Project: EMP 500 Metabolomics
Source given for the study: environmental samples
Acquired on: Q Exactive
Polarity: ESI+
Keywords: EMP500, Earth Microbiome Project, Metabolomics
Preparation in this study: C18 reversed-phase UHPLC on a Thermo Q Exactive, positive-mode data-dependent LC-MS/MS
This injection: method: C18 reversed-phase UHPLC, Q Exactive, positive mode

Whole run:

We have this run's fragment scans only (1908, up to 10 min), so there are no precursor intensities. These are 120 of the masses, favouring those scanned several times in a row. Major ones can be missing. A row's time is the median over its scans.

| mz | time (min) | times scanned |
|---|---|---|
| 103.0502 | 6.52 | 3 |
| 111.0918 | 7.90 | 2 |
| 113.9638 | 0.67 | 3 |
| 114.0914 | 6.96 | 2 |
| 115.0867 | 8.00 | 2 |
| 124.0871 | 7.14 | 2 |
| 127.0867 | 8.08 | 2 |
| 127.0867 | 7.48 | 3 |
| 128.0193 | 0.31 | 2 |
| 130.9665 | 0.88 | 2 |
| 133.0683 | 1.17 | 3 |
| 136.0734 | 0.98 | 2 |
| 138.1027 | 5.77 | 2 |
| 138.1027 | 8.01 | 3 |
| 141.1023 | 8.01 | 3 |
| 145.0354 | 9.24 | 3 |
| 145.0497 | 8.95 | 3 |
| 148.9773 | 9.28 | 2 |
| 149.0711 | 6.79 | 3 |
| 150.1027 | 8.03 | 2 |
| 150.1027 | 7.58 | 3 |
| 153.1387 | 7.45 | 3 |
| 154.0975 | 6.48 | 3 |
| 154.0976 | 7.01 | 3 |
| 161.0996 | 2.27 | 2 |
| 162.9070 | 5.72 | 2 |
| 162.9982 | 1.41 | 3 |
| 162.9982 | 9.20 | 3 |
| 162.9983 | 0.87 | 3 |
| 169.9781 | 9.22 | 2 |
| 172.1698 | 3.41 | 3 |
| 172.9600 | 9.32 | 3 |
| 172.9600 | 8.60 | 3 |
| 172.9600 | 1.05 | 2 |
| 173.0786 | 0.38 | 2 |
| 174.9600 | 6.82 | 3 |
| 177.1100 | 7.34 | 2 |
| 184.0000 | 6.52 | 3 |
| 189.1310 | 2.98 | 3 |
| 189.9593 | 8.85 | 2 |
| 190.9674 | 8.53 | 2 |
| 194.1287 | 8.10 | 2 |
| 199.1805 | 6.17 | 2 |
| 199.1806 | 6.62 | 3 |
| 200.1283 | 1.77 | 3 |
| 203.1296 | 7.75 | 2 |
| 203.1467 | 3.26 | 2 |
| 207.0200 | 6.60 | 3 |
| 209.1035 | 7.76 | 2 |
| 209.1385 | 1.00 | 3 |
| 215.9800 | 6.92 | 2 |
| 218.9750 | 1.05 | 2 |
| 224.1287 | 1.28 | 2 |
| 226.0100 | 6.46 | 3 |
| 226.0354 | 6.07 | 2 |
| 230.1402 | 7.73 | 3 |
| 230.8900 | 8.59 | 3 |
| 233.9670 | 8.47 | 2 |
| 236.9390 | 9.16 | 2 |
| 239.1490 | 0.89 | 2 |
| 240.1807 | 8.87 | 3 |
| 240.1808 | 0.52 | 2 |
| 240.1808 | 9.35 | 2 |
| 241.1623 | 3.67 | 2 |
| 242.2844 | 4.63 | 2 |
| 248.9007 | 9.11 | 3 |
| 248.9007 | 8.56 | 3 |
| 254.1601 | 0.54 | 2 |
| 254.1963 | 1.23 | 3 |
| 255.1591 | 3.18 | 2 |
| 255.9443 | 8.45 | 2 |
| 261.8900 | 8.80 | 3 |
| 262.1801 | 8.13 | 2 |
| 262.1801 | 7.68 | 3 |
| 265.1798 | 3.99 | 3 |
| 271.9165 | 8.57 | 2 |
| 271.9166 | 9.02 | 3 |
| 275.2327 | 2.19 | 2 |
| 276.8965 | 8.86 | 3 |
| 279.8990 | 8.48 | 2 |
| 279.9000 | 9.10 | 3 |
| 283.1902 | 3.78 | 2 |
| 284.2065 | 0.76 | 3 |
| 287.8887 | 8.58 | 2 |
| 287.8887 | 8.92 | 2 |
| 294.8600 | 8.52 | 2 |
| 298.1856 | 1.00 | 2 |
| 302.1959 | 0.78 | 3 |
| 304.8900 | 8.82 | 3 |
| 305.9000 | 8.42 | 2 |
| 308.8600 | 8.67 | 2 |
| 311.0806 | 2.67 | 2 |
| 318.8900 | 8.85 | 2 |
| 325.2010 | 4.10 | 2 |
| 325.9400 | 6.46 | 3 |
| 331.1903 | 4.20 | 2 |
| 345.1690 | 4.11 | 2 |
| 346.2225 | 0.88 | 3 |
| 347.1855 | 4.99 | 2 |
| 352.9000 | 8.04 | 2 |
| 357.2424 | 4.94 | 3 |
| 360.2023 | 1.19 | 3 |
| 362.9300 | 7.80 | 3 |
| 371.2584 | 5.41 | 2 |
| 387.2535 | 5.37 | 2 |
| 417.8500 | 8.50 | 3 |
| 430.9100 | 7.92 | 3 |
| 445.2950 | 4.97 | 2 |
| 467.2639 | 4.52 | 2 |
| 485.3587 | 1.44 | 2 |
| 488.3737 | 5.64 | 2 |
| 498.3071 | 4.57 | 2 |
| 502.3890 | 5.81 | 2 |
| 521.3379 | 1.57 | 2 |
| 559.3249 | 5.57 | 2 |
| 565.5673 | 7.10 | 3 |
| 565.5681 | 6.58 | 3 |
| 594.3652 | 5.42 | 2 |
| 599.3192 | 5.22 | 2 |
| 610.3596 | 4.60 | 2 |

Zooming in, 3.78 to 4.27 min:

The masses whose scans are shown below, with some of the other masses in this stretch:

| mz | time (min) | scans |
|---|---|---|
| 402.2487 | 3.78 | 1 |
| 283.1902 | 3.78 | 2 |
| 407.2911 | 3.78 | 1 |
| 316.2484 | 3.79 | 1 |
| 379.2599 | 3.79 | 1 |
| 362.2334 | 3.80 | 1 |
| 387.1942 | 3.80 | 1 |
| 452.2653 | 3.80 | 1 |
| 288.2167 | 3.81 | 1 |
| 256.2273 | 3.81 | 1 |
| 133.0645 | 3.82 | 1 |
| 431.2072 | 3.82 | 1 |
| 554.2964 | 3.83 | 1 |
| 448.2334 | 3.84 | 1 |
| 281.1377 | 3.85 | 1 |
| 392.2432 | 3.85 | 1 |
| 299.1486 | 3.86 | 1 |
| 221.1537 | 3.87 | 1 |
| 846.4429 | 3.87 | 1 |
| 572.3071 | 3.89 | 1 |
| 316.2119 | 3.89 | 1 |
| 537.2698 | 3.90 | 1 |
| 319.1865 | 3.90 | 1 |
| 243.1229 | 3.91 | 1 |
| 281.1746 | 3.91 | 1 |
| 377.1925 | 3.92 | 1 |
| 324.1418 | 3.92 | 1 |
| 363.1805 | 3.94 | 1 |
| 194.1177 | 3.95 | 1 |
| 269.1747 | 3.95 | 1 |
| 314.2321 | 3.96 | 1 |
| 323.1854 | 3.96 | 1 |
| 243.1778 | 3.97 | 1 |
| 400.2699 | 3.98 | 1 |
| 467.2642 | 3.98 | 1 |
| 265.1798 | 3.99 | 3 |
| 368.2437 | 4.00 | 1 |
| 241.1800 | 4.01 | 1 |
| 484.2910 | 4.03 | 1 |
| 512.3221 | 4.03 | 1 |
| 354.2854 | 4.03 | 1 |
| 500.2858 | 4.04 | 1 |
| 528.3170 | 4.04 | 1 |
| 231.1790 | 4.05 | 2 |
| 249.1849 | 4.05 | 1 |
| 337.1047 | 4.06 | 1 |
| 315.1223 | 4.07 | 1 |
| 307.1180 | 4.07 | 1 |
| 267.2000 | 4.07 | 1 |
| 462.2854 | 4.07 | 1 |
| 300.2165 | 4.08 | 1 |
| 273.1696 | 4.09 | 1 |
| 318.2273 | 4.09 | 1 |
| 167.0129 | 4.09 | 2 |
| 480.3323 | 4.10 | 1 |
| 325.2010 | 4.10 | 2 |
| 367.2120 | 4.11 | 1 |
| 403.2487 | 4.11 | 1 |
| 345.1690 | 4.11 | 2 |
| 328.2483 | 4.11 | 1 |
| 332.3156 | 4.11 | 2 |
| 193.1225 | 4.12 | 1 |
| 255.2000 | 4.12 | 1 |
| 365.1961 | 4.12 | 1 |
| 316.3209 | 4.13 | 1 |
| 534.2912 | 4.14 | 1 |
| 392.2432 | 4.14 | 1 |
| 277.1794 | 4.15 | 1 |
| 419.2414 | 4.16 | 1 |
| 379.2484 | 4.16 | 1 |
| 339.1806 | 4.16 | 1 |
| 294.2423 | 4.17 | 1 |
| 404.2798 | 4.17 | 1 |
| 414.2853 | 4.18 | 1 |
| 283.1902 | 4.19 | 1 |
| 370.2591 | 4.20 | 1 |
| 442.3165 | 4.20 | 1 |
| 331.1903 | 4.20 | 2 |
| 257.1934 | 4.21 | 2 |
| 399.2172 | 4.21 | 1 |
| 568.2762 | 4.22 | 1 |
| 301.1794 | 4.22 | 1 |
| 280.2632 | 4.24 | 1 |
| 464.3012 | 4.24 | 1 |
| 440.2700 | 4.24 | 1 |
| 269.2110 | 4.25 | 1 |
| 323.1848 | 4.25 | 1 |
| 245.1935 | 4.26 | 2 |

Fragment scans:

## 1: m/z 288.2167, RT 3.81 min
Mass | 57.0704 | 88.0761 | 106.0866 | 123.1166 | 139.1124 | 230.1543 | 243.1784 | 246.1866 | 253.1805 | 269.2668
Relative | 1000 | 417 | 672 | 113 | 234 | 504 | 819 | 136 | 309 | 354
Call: Composition C15H30NO4+; not identified further. (p = 0.99).
Peak assignments: 253.1805 C15H25O3+ | 139.1124 C9H15O+ | 123.1166 C9H15+ | 57.0704 C4H9+

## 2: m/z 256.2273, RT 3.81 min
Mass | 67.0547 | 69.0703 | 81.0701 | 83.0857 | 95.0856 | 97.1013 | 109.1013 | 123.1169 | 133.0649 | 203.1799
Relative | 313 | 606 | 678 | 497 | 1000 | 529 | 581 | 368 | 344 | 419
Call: Composition C15H30NO2+; not identified further. (p = 1.00).
Peak assignments: 203.1799 C15H23+ | 123.1169 C9H15+ | 109.1013 C8H13+ | 97.1013 C7H13+ | 95.0856 C7H11+ | 83.0857 C6H11+ | 81.0701 C6H9+ | 69.0703 C5H9+ | 67.0547 C5H7+

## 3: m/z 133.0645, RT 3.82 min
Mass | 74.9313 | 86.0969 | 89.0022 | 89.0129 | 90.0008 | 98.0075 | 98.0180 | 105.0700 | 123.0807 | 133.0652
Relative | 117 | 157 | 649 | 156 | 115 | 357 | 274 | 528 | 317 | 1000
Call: Neutral losses: CO to 105.0700. Low-mass fragments fit 105.0700 C8H9+, 86.0969 C5H12N+.

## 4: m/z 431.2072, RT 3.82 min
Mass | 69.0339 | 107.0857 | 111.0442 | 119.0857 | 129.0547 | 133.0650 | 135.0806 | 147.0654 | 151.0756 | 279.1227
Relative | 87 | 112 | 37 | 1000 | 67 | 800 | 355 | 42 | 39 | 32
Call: Ion formula probably C24H31O7+. (p = 0.58).
Peak assignments: 147.0654 C6H11O4+ | 135.0806 C9H11O+ | 133.0650 C9H9O+ | 129.0547 C6H9O3+ | 119.0857 C9H11+ | 107.0857 C8H11+ | 69.0339 C4H5O+

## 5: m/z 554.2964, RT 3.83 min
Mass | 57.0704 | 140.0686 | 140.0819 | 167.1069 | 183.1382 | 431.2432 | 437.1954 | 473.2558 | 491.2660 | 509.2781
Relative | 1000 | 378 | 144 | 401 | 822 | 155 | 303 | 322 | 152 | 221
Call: Ion formula probably C28H44NO10+. Another ion of the same compound would help confirm this. (p = 0.83).
Peak assignments: 509.2781 C27H41O9+ | 491.2660 C27H39O8+ | 473.2558 C27H37O7+ | 437.1954 C26H29O6+ | 431.2432 C25H35O6+ | 183.1382 C11H19O2+ | 167.1069 C10H15O2+ | 57.0704 C4H9+

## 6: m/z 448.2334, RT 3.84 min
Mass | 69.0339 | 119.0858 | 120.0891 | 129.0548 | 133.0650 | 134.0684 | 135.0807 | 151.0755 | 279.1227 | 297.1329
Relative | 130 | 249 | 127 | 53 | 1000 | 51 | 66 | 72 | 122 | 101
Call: Ion C24H34NO7+, likely [M+NH4]+ of C24H30O7; structure open. (p = 0.77).
Peak assignments: 297.1329 C15H21O6+ | 279.1227 C15H19O5+ | 151.0755 C9H11O2+ | 135.0807 C9H11O+ | 133.0650 C9H9O+ | 129.0548 C6H9O3+ | 119.0858 C9H11+ | 69.0339 C4H5O+

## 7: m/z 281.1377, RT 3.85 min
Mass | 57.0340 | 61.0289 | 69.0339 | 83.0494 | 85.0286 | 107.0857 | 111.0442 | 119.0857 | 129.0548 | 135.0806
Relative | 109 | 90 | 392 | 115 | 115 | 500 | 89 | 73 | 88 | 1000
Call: Composition C15H21O5+; not identified further. (p = 1.00).
Candidates for C15H22O6 [M+H-H2O]+, with the chance of each: 0.27 Cc1ccc(C2OC(CO)C(O)C(C(O)CO)O2)cc1C | 0.09 Cc1ccc(C2OCC(O)C(C(O)C(O)CO)O2)cc1C | 0.07 Cc1ccc(C2OCC(O)C(C(O)C(O)CO)O2)c(C)c1 | 0.57 not listed
Peak assignments: 135.0806 C9H11O+ | 129.0548 C6H9O3+ | 119.0857 C9H11+ | 111.0442 C6H7O2+ | 107.0857 C8H11+ | 85.0286 C4H5O2+ | 83.0494 C5H7O+ | 69.0339 C4H5O+ | 61.0289 C2H5O2+ | 57.0340 C3H5O+

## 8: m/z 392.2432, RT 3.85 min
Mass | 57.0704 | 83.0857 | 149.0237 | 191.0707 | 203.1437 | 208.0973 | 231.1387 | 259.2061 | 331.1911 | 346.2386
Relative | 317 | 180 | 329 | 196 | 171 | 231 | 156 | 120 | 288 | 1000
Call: Composition C22H34NO5+; not identified further. (p = 1.00).
Peak assignments: 346.2386 C21H32NO3+ | 331.1911 C20H27O4+ | 259.2061 C18H27O+ | 231.1387 C15H19O2+ | 208.0973 C11H14NO3+ | 203.1437 C14H19O+ | 191.0707 C11H11O3+ | 149.0237 C8H5O3+ | 83.0857 C6H11+ | 57.0704 C4H9+

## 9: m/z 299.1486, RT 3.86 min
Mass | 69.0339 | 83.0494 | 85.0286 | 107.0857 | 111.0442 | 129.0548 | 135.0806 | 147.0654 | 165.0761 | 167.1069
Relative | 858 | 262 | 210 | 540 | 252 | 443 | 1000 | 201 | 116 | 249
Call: Ion C15H23O6+, likely [M+H]+ of C15H22O6; structure open. (p = 0.98).
Candidates for C15H22O6 [M+H]+, with the chance of each: 0.14 Cc1ccc(C2OCC(O)C(C(O)C(O)CO)O2)cc1C | 0.11 Cc1ccc(C2OC(CO)C(O)C(C(O)CO)O2)cc1C | 0.05 Cc1ccc(C2OCC(O)C(C(O)C(O)CO)O2)c(C)c1 | 0.70 not listed
Peak assignments: 167.1069 C10H15O2+ | 165.0761 C6H13O5+ | 147.0654 C6H11O4+ | 135.0806 C9H11O+ | 129.0548 C6H9O3+ | 111.0442 C6H7O2+ | 107.0857 C8H11+ | 85.0286 C4H5O2+ | 83.0494 C5H7O+ | 69.0339 C4H5O+

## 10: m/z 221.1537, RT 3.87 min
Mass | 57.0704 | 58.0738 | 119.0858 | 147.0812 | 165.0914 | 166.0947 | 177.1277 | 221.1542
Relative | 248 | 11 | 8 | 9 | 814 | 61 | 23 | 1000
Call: Ion C14H21O2+, likely [M+H]+ of C14H20O2; structure open. (p = 0.93).
Candidates for C14H20O2 [M+H]+, with the chance of each: 0.16 2,6-Di-tert-butyl-1,4-benzoquinone, CC(C)(C)C1=CC(=O)C=C(C(C)(C)C)C1=O | 0.07 1-(3-tert-butyl-4-hydroxy-5-methylphenyl)propan-2-one, CC(=O)Cc1cc(C)c(O)c(C(C)(C)C)c1 | 0.04 CC(C)(C)C1=CC(=O)C(C(C)(C)C)=CC1=O | 0.04 2,2,5,7,8-Pentamethyl-6-chromanol, Cc1c(C)c2c(c(C)c1O)CCC(C)(C)O2 | 0.69 not listed
Peak assignments: 221.1542 C14H21O2+ (precursor) | 165.0914 C10H13O2+ | 57.0704 C4H9+

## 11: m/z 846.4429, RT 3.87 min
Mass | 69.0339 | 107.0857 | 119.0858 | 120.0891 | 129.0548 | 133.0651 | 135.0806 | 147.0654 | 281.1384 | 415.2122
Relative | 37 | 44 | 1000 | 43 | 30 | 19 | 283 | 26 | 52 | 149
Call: Ion formula probably C48H64NO12+. Another ion of the same compound would help confirm this. (p = 0.70).
Peak assignments: 415.2122 C24H31O6+ | 281.1384 C15H21O5+ | 135.0806 C9H11O+ | 119.0858 C9H11+ | 107.0857 C8H11+

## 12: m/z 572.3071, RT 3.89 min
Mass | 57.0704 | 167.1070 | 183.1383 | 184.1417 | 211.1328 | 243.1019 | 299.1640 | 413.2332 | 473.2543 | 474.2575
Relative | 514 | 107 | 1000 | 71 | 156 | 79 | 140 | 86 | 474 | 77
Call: Candidate ion formulas, none certain: C28H46NO11+ 0.77. Assuming C28H46NO11+: peaks explained: 473.2543 C27H37O7+, 413.2332 C25H33O5+, 299.1640 C19H23O3+, 243.1019 C15H15O3+, 211.1328 C12H19O3+, 183.1383 C11H19O2+, 167.1070 C10H15O2+, 57.0704 C4H9+.

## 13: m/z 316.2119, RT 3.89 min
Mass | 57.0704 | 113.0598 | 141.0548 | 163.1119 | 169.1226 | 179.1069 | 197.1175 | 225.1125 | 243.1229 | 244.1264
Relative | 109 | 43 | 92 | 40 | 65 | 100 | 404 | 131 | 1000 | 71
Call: Ion C16H30NO5+, likely [M+NH4]+ of C16H26O5; structure open. (p = 0.97).
Peak assignments: 243.1229 C12H19O5+ | 197.1175 C11H17O3+ | 169.1226 C10H17O2+ | 141.0548 C7H9O3+ | 113.0598 C6H9O2+ | 57.0704 C4H9+

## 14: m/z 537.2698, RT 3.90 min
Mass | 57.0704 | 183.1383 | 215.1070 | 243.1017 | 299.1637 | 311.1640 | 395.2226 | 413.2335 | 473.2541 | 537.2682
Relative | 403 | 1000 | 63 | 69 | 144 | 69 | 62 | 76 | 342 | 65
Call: Ion C28H41O10+, likely [M+H]+ of C28H40O10; structure open. (p = 0.84).
Peak assignments: 537.2682 C28H41O10+ (precursor) | 473.2541 C27H37O7+ | 413.2335 C25H33O5+ | 395.2226 C25H31O4+ | 311.1640 C20H23O3+ | 299.1637 C19H23O3+ | 243.1017 C15H15O3+ | 215.1070 C14H15O2+ | 183.1383 C11H19O2+ | 57.0704 C4H9+

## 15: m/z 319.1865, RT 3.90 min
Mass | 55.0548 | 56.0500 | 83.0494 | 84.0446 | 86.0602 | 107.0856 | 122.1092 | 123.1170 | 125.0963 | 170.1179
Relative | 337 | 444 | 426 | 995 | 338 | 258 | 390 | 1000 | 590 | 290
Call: Ion C14H27N2O6+, likely [M+NH4]+ of C14H23NO6; structure open. Another ion of the same compound would help confirm this. (p = 0.79).
Peak assignments: 170.1179 C9H16NO2+ | 125.0963 C8H13O+ | 123.1170 C9H15+ | 107.0856 C8H11+ | 86.0602 C4H8NO+ | 84.0446 C4H6NO+ | 83.0494 C5H7O+ | 56.0500 C3H6N+ | 55.0548 C4H7+

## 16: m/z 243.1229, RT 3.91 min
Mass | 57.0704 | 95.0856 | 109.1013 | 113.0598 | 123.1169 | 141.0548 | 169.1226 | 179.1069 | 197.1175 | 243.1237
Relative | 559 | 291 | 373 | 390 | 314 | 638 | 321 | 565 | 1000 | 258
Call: Composition C12H19O5+; not identified further. (p = 1.00).
Peak assignments: 243.1237 C12H19O5+ (precursor) | 197.1175 C11H17O3+ | 179.1069 C11H15O2+ | 169.1226 C10H17O2+ | 141.0548 C7H9O3+ | 123.1169 C9H15+ | 113.0598 C6H9O2+ | 109.1013 C8H13+ | 95.0856 C7H11+ | 57.0704 C4H9+

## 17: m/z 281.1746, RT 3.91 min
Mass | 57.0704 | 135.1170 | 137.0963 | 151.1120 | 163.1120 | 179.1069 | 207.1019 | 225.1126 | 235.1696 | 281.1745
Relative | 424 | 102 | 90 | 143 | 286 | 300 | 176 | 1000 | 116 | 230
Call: Composition C16H25O4+; not identified further. (p = 1.00).
Peak assignments: 281.1745 C16H25O4+ (precursor) | 235.1696 C15H23O2+ | 225.1126 C12H17O4+ | 207.1019 C12H15O3+ | 179.1069 C11H15O2+ | 163.1120 C11H15O+ | 151.1120 C10H15O+ | 137.0963 C9H13O+ | 135.1170 C10H15+ | 57.0704 C4H9+

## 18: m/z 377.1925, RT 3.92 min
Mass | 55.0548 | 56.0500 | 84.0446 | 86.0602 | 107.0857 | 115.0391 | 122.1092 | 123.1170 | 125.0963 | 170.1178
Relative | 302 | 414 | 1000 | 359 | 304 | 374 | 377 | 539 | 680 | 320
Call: Ion formula probably C19H30NaO6+. A better scan would help confirm this. (p = 0.75).
Peak assignments: 125.0963 C8H13O+ | 123.1170 C9H15+ | 115.0391 C5H7O3+ | 107.0857 C8H11+ | 55.0548 C4H7+

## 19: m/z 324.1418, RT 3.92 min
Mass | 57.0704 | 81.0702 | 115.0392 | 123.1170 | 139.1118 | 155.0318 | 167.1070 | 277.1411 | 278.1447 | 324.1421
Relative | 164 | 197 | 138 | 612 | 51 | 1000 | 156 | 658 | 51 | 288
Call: Elutes with scan 15, and the two masses fit one molecule, C14H23NO6, as [M+NH4]+ there and [M+Na]+ here. That would make the ion C14H23NNaO6+.
Peak assignments: 324.1421 C14H23NNaO6+ (precursor) | 167.1070 C10H15O2+ | 155.0318 C5H8NaO4+ | 139.1118 C9H15O+ | 123.1170 C9H15+ | 115.0392 C5H7O3+ | 81.0702 C6H9+ | 57.0704 C4H9+

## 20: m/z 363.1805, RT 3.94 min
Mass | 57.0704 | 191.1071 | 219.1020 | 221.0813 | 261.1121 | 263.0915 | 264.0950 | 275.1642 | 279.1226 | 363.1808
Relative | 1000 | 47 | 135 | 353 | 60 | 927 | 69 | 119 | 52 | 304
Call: Ion C20H27O6+, likely [M+H]+ of C20H26O6; structure open. (p = 0.88).
Peak assignments: 363.1808 C20H27O6+ (precursor) | 279.1226 C15H19O5+ | 275.1642 C17H23O3+ | 263.0915 C14H15O5+ | 261.1121 C15H17O4+ | 221.0813 C12H13O4+ | 219.1020 C13H15O3+ | 191.1071 C12H15O2+ | 57.0704 C4H9+

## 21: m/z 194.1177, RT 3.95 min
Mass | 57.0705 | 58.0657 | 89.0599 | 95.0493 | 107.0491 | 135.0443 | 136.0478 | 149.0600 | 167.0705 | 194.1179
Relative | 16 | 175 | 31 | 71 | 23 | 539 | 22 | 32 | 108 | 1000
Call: Ion C11H16NO2+, likely [M]+ of C11H16NO2; structure open. (p = 0.85).
Candidates for C11H16NO2 [M]+, with the chance of each: 0.57 (4-carboxyphenyl)methyl-trimethylazanium, C[N+](C)(C)Cc1ccc(C(=O)O)cc1 | 0.06 (3-carboxyphenyl)methyl-trimethylazanium, C[N+](C)(C)Cc1cccc(C(=O)O)c1 | 0.37 not listed
Peak assignments: 194.1179 C11H16NO2+ (precursor) | 149.0600 C9H9O2+ | 135.0443 C8H7O2+ | 107.0491 C7H7O+ | 95.0493 C6H7O+ | 58.0657 C3H8N+

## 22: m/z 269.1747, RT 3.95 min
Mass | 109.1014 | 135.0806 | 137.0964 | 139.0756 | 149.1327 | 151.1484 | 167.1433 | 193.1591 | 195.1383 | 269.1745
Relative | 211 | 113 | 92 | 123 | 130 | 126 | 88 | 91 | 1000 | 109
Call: Ion C15H25O4+, likely [M+H]+ of C15H24O4; structure open. (p = 0.91).
Peak assignments: 269.1745 C15H25O4+ (precursor) | 195.1383 C12H19O2+ | 193.1591 C13H21O+ | 167.1433 C11H19O+ | 151.1484 C11H19+ | 149.1327 C11H17+ | 139.0756 C8H11O2+ | 137.0964 C9H13O+ | 135.0806 C9H11O+ | 109.1014 C8H13+

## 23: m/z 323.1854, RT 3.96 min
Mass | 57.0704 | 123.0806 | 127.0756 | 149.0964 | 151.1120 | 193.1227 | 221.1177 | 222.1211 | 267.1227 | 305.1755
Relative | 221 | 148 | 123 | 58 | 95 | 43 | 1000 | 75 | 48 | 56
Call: Composition C18H27O5+; not identified further. (p = 1.00).
Peak assignments: 305.1755 C18H25O4+ | 267.1227 C14H19O5+ | 221.1177 C13H17O3+ | 193.1227 C12H17O2+ | 151.1120 C10H15O+ | 149.0964 C10H13O+ | 127.0756 C7H11O2+ | 123.0806 C8H11O+ | 57.0704 C4H9+

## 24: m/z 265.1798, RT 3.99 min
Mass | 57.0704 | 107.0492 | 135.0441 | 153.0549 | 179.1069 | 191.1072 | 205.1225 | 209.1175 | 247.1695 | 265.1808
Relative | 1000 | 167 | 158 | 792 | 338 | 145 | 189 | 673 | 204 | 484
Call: Composition C16H25O3+; not identified further. (p = 0.99).
Peak assignments: 265.1808 C16H25O3+ (precursor) | 247.1695 C16H23O2+ | 209.1175 C12H17O3+ | 205.1225 C13H17O2+ | 191.1072 C12H15O2+ | 179.1069 C11H15O2+ | 153.0549 C8H9O3+ | 135.0441 C8H7O2+ | 107.0492 C7H7O+ | 57.0704 C4H9+

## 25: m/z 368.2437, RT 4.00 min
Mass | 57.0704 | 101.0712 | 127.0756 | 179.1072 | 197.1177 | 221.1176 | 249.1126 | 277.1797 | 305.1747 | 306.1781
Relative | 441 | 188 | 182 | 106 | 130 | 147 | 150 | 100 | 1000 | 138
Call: Ion C20H34NO5+, likely [M+NH4]+ of C20H30O5; structure open. (p = 0.94).
Peak assignments: 305.1747 C18H25O4+ | 277.1797 C17H25O3+ | 221.1176 C13H17O3+ | 197.1177 C11H17O3+ | 179.1072 C11H15O2+ | 127.0756 C7H11O2+ | 57.0704 C4H9+

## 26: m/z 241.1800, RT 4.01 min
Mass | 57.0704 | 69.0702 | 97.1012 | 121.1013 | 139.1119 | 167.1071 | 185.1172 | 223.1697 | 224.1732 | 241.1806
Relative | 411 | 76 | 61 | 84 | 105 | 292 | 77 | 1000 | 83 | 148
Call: Ion C14H25O3+, likely [M+H]+ of C14H24O3; structure open. (p = 0.97).
Peak assignments: 241.1806 C14H25O3+ (precursor) | 223.1697 C14H23O2+ | 185.1172 C10H17O3+ | 167.1071 C10H15O2+ | 139.1119 C9H15O+ | 121.1013 C9H13+ | 97.1012 C7H13+ | 69.0702 C5H9+ | 57.0704 C4H9+

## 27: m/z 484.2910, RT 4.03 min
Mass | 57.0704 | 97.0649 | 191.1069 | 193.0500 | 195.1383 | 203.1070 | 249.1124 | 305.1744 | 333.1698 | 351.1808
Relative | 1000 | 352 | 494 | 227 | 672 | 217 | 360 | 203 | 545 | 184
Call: Ion C25H42NO8+, likely [M+NH4]+ of C25H38O8; structure open. (p = 0.98).
Peak assignments: 351.1808 C19H27O6+ | 305.1744 C18H25O4+ | 249.1124 C14H17O4+ | 203.1070 C13H15O2+ | 195.1383 C12H19O2+ | 193.0500 C10H9O4+ | 191.1069 C12H15O2+ | 97.0649 C6H9O+ | 57.0704 C4H9+

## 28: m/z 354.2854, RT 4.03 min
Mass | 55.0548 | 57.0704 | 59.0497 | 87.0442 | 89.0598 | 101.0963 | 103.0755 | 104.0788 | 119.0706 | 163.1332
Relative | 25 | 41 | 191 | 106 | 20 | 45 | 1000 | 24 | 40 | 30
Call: Ion C17H40NO6+, likely [M+NH4]+ of C17H36O6; structure open. (p = 0.95). Likely class: Organooxygen compounds.
Candidates for C17H36O6 [M+NH4]+, with the chance of each: 0.42 CCCCOCCOCCOCOCCOCCOCCCC | 0.58 not listed
Peak assignments: 103.0755 C5H11O2+ | 101.0963 C6H13O+ | 87.0442 C4H7O2+ | 59.0497 C3H7O+ | 57.0704 C4H9+

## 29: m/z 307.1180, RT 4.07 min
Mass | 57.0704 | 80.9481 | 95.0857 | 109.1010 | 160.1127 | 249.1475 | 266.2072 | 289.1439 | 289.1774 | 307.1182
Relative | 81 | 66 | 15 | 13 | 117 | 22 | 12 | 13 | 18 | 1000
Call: Low-mass fragments fit 160.1127 C11H14N+, 109.1010 C8H13+, 95.0857 C7H11+, 57.0704 C4H9+.

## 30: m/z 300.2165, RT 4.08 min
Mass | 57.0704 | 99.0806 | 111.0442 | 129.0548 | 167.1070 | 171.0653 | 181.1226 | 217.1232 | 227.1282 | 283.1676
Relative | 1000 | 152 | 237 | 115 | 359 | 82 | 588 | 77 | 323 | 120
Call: Ion C16H30NO4+, likely [M+NH4]+ of C16H26O4; structure open. (p = 0.99).
Peak assignments: 227.1282 C12H19O4+ | 181.1226 C11H17O2+ | 171.0653 C8H11O4+ | 167.1070 C10H15O2+ | 129.0548 C6H9O3+ | 111.0442 C6H7O2+ | 99.0806 C6H11O+ | 57.0704 C4H9+

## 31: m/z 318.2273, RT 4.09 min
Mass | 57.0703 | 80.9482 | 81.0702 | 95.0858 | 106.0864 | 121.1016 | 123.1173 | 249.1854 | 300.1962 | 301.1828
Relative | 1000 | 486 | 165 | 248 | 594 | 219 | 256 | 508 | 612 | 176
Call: Ion formula probably C16H32NO5+. Another ion of the same compound would help confirm this. (p = 0.86).
Peak assignments: 123.1173 C9H15+ | 121.1016 C9H13+ | 106.0864 C4H12NO2+ | 95.0858 C7H11+ | 81.0702 C6H9+ | 57.0703 C4H9+

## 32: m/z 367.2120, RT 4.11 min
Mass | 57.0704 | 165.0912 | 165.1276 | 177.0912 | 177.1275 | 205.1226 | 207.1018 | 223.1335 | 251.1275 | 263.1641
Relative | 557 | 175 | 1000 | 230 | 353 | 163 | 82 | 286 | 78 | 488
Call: Composition C20H31O6+; not identified further. (p = 0.94).
Peak assignments: 263.1641 C16H23O3+ | 251.1275 C14H19O4+ | 223.1335 C13H19O3+ | 207.1018 C12H15O3+ | 205.1226 C13H17O2+ | 177.1275 C12H17O+ | 177.0912 C11H13O2+ | 165.1276 C11H17O+ | 165.0912 C10H13O2+ | 57.0704 C4H9+

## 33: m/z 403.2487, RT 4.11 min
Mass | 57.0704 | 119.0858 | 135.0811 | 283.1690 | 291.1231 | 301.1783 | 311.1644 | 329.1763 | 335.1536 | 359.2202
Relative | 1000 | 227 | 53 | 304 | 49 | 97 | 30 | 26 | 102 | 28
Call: Ion C24H35O5+, likely [M+H]+ of C24H34O5; structure open. (p = 0.73).
Peak assignments: 291.1231 C16H19O5+ | 283.1690 C19H23O2+ | 135.0811 C9H11O+ | 119.0858 C9H11+ | 57.0704 C4H9+

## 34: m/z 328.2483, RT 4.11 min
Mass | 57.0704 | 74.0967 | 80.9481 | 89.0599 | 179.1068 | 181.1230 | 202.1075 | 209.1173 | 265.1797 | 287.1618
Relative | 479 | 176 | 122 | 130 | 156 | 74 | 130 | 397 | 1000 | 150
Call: Ion C18H34NO4+, likely [M+NH4]+ of C18H30O4; structure open. (p = 0.94).
Peak assignments: 265.1797 C16H25O3+ | 202.1075 C9H16NO4+ | 181.1230 C11H17O2+ | 179.1068 C11H15O2+ | 57.0704 C4H9+

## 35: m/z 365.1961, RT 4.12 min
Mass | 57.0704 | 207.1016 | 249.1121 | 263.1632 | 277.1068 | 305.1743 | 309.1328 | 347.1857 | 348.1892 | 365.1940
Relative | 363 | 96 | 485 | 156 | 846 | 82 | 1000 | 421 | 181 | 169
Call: Ion C20H29O6+, likely [M+H]+ of C20H28O6; structure open. (p = 0.92).
Peak assignments: 365.1940 C20H29O6+ (precursor) | 347.1857 C20H27O5+ | 309.1328 C16H21O6+ | 305.1743 C18H25O4+ | 277.1068 C15H17O5+ | 263.1632 C16H23O3+ | 249.1121 C14H17O4+ | 207.1016 C12H15O3+ | 57.0704 C4H9+

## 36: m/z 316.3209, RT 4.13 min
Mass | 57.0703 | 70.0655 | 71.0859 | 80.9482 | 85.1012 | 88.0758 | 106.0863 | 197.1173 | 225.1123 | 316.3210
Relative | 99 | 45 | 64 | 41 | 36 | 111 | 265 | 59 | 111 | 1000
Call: Composition C19H42NO2+; not identified further. (p = 1.00).
Peak assignments: 316.3210 C19H42NO2+ (precursor) | 85.1012 C6H13+ | 71.0859 C5H11+ | 57.0703 C4H9+

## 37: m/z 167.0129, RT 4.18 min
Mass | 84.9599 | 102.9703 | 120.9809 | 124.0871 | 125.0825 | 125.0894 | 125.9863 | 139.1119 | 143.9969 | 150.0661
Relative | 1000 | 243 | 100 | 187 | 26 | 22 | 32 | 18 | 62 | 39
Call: Probably not a sample metabolite as such: calcium adduct ion, CaC5H7N2O2+. (p = 0.89)

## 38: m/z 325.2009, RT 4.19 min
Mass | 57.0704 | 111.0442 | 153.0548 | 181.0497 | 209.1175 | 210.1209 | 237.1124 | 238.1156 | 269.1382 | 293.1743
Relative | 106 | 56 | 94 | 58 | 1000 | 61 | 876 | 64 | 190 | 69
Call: Ion C18H29O5+, likely [M+H]+ of C18H28O5; structure open. (p = 0.84).
Peak assignments: 293.1743 C17H25O4+ | 269.1382 C14H21O5+ | 237.1124 C13H17O4+ | 209.1175 C12H17O3+ | 181.0497 C9H9O4+ | 153.0548 C8H9O3+ | 111.0442 C6H7O2+ | 57.0704 C4H9+

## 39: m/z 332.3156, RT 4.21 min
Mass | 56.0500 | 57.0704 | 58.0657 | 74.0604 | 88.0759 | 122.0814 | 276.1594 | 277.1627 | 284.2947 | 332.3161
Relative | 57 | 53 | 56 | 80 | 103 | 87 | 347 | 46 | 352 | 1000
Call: Ion formula probably C19H42NO3+. (p = 0.84).
Peak assignments: 332.3161 C19H42NO3+ (precursor) | 284.2947 C18H38NO+ | 122.0814 C4H12NO3+ | 88.0759 C4H10NO+ | 74.0604 C3H8NO+ | 58.0657 C3H8N+ | 57.0704 C4H9+ | 56.0500 C3H6N+

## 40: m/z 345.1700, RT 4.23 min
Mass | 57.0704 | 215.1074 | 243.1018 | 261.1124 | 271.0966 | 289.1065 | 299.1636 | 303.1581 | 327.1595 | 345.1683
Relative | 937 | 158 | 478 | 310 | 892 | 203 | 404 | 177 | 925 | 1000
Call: Composition C20H25O5+; not identified further. (p = 1.00).
Peak assignments: 345.1683 C20H25O5+ (precursor) | 327.1595 C20H23O4+ | 303.1581 C18H23O4+ | 299.1636 C19H23O3+ | 289.1065 C16H17O5+ | 271.0966 C16H15O4+ | 261.1124 C15H17O4+ | 243.1018 C15H15O3+ | 215.1074 C14H15O2+ | 57.0704 C4H9+

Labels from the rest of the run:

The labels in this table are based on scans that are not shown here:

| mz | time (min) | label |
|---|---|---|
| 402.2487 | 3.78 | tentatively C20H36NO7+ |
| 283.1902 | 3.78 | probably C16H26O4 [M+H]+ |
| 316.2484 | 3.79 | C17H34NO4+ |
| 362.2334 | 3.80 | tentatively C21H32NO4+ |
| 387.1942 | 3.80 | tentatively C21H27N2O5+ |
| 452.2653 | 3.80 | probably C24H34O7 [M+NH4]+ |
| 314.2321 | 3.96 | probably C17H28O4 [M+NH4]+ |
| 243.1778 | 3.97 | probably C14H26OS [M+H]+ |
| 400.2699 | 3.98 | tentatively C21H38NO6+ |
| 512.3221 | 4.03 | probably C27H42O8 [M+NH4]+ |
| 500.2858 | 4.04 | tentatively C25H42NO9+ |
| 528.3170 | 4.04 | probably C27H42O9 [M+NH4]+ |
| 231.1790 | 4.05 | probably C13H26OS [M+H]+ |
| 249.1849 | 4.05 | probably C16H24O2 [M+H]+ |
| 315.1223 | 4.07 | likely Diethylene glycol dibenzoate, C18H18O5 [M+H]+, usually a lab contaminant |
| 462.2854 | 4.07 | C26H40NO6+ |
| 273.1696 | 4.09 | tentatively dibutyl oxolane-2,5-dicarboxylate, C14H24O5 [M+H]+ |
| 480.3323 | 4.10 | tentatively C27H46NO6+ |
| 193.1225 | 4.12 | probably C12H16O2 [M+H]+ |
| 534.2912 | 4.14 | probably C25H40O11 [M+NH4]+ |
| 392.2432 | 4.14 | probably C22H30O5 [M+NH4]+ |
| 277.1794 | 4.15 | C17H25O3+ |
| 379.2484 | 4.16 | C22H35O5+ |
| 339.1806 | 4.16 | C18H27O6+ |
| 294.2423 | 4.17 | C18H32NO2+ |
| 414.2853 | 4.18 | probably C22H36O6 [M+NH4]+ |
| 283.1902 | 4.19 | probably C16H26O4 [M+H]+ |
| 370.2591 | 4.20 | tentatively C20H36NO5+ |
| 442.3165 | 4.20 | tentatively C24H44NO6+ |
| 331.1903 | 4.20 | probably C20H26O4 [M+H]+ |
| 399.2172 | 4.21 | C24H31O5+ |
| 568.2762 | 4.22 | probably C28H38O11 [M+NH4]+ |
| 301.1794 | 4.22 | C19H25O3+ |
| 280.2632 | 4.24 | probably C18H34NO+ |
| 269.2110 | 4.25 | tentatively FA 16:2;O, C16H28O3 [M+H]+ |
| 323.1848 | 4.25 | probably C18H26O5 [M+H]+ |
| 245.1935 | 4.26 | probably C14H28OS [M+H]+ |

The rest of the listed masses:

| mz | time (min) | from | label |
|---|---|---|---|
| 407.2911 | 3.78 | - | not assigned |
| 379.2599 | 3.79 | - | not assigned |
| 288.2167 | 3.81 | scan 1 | C15H30NO4+ |
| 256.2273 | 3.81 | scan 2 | C15H30NO2+ |
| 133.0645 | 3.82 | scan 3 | not assigned |
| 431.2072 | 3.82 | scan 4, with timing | probably [M+H]+ of the molecule that gives 448.2334 (C24H30O7) |
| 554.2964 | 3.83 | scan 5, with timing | probably [M+NH4]+ of the molecule that gives 537.2698 (C28H40O10) |
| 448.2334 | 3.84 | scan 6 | probably C24H30O7 [M+NH4]+ |
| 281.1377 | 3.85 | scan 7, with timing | probably [M+H-H2O]+ of the molecule that gives 299.1486 (C15H22O6) |
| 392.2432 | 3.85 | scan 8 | C22H34NO5+ |
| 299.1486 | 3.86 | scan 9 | probably C15H22O6 [M+H]+ |
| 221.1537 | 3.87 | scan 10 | probably C14H20O2 [M+H]+ |
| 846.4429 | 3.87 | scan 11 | tentatively C48H64NO12+ |
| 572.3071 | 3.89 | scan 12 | not assigned |
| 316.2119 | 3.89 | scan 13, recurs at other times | probably C16H26O5 [M+NH4]+ (perhaps background, or a peak's tail) |
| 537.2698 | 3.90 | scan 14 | probably C28H40O10 [M+H]+ |
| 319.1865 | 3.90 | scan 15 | probably C14H23NO6 [M+NH4]+ |
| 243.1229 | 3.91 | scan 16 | C12H19O5+ |
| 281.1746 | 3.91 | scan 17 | C16H25O4+ |
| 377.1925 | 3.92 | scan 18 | tentatively C19H30NaO6+ |
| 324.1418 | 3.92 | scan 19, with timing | probably [M+Na]+ of the molecule that gives 319.1865 (C14H23NO6) |
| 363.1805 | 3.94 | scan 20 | probably C20H26O6 [M+H]+ |
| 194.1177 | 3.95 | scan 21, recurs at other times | probably C11H16NO2 [M]+ (perhaps background, or a peak's tail) |
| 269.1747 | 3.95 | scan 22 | probably C15H24O4 [M+H]+ |
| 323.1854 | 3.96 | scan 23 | C18H27O5+ |
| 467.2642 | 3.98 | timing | probably [M+H]+ of the molecule that gives 484.2910 (C25H38O8) |
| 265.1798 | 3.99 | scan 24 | C16H25O3+ |
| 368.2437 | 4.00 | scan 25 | probably C20H30O5 [M+NH4]+ |
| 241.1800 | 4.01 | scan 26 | probably C14H24O3 [M+H]+ |
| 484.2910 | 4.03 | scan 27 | probably C25H38O8 [M+NH4]+ |
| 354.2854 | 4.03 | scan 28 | probably C17H36O6 [M+NH4]+ |
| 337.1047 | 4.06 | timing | probably [M+Na]+ of the molecule that gives 315.1223 (likely Diethylene glycol dibenzoate), usually a lab contaminant |
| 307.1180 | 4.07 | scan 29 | not assigned |
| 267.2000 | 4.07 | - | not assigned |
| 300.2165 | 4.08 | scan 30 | probably C16H26O4 [M+NH4]+ |
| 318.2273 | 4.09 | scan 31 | tentatively C16H32NO5+ |
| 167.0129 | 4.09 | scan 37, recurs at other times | probably a calcium adduct ion (perhaps background, or a peak's tail) |
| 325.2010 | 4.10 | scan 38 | probably C18H28O5 [M+H]+ |
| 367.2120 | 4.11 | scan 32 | C20H31O6+ |
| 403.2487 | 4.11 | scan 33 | probably C24H34O5 [M+H]+ |
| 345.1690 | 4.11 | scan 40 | C20H25O5+ |
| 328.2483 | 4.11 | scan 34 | probably C18H30O4 [M+NH4]+ |
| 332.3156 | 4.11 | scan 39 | tentatively C19H42NO3+ |
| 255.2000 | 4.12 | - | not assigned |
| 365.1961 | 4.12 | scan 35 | probably C20H28O6 [M+H]+ |
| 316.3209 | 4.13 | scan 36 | C19H42NO2+ |
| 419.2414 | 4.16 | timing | probably [M+Na]+ of the molecule that gives 414.2853 (C22H36O6) |
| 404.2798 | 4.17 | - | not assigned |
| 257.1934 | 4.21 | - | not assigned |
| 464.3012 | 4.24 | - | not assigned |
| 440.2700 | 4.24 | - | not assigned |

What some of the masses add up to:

- At 3.84 min, 2 masses probably come from one molecule, C24H30O7: 448.2334 [M+NH4]+ and 431.2072 [M+H]+.
- At 3.86 min, 2 masses probably come from one molecule, C15H22O6: 299.1486 [M+H]+ and 281.1377 [M+H-H2O]+.
- At 3.90 min, 2 masses probably come from one molecule, C28H40O10: 537.2698 [M+H]+ and 554.2964 [M+NH4]+.
- At 3.90 min, 2 masses probably come from one molecule, C14H23NO6: 319.1865 [M+NH4]+ and 324.1418 [M+Na]+.
- At 4.03 min, 2 masses probably come from one molecule, C25H38O8: 484.2910 [M+NH4]+ and 467.2642 [M+H]+.
- At 4.07 min, 2 masses probably come from one molecule, likely Diethylene glycol dibenzoate (C18H18O5), usually a lab contaminant: 315.1223 [M+H]+ and 337.1047 [M+Na]+.
- At 4.18 min, 2 masses probably come from one molecule, C22H36O6: 414.2853 [M+NH4]+ and 419.2414 [M+Na]+.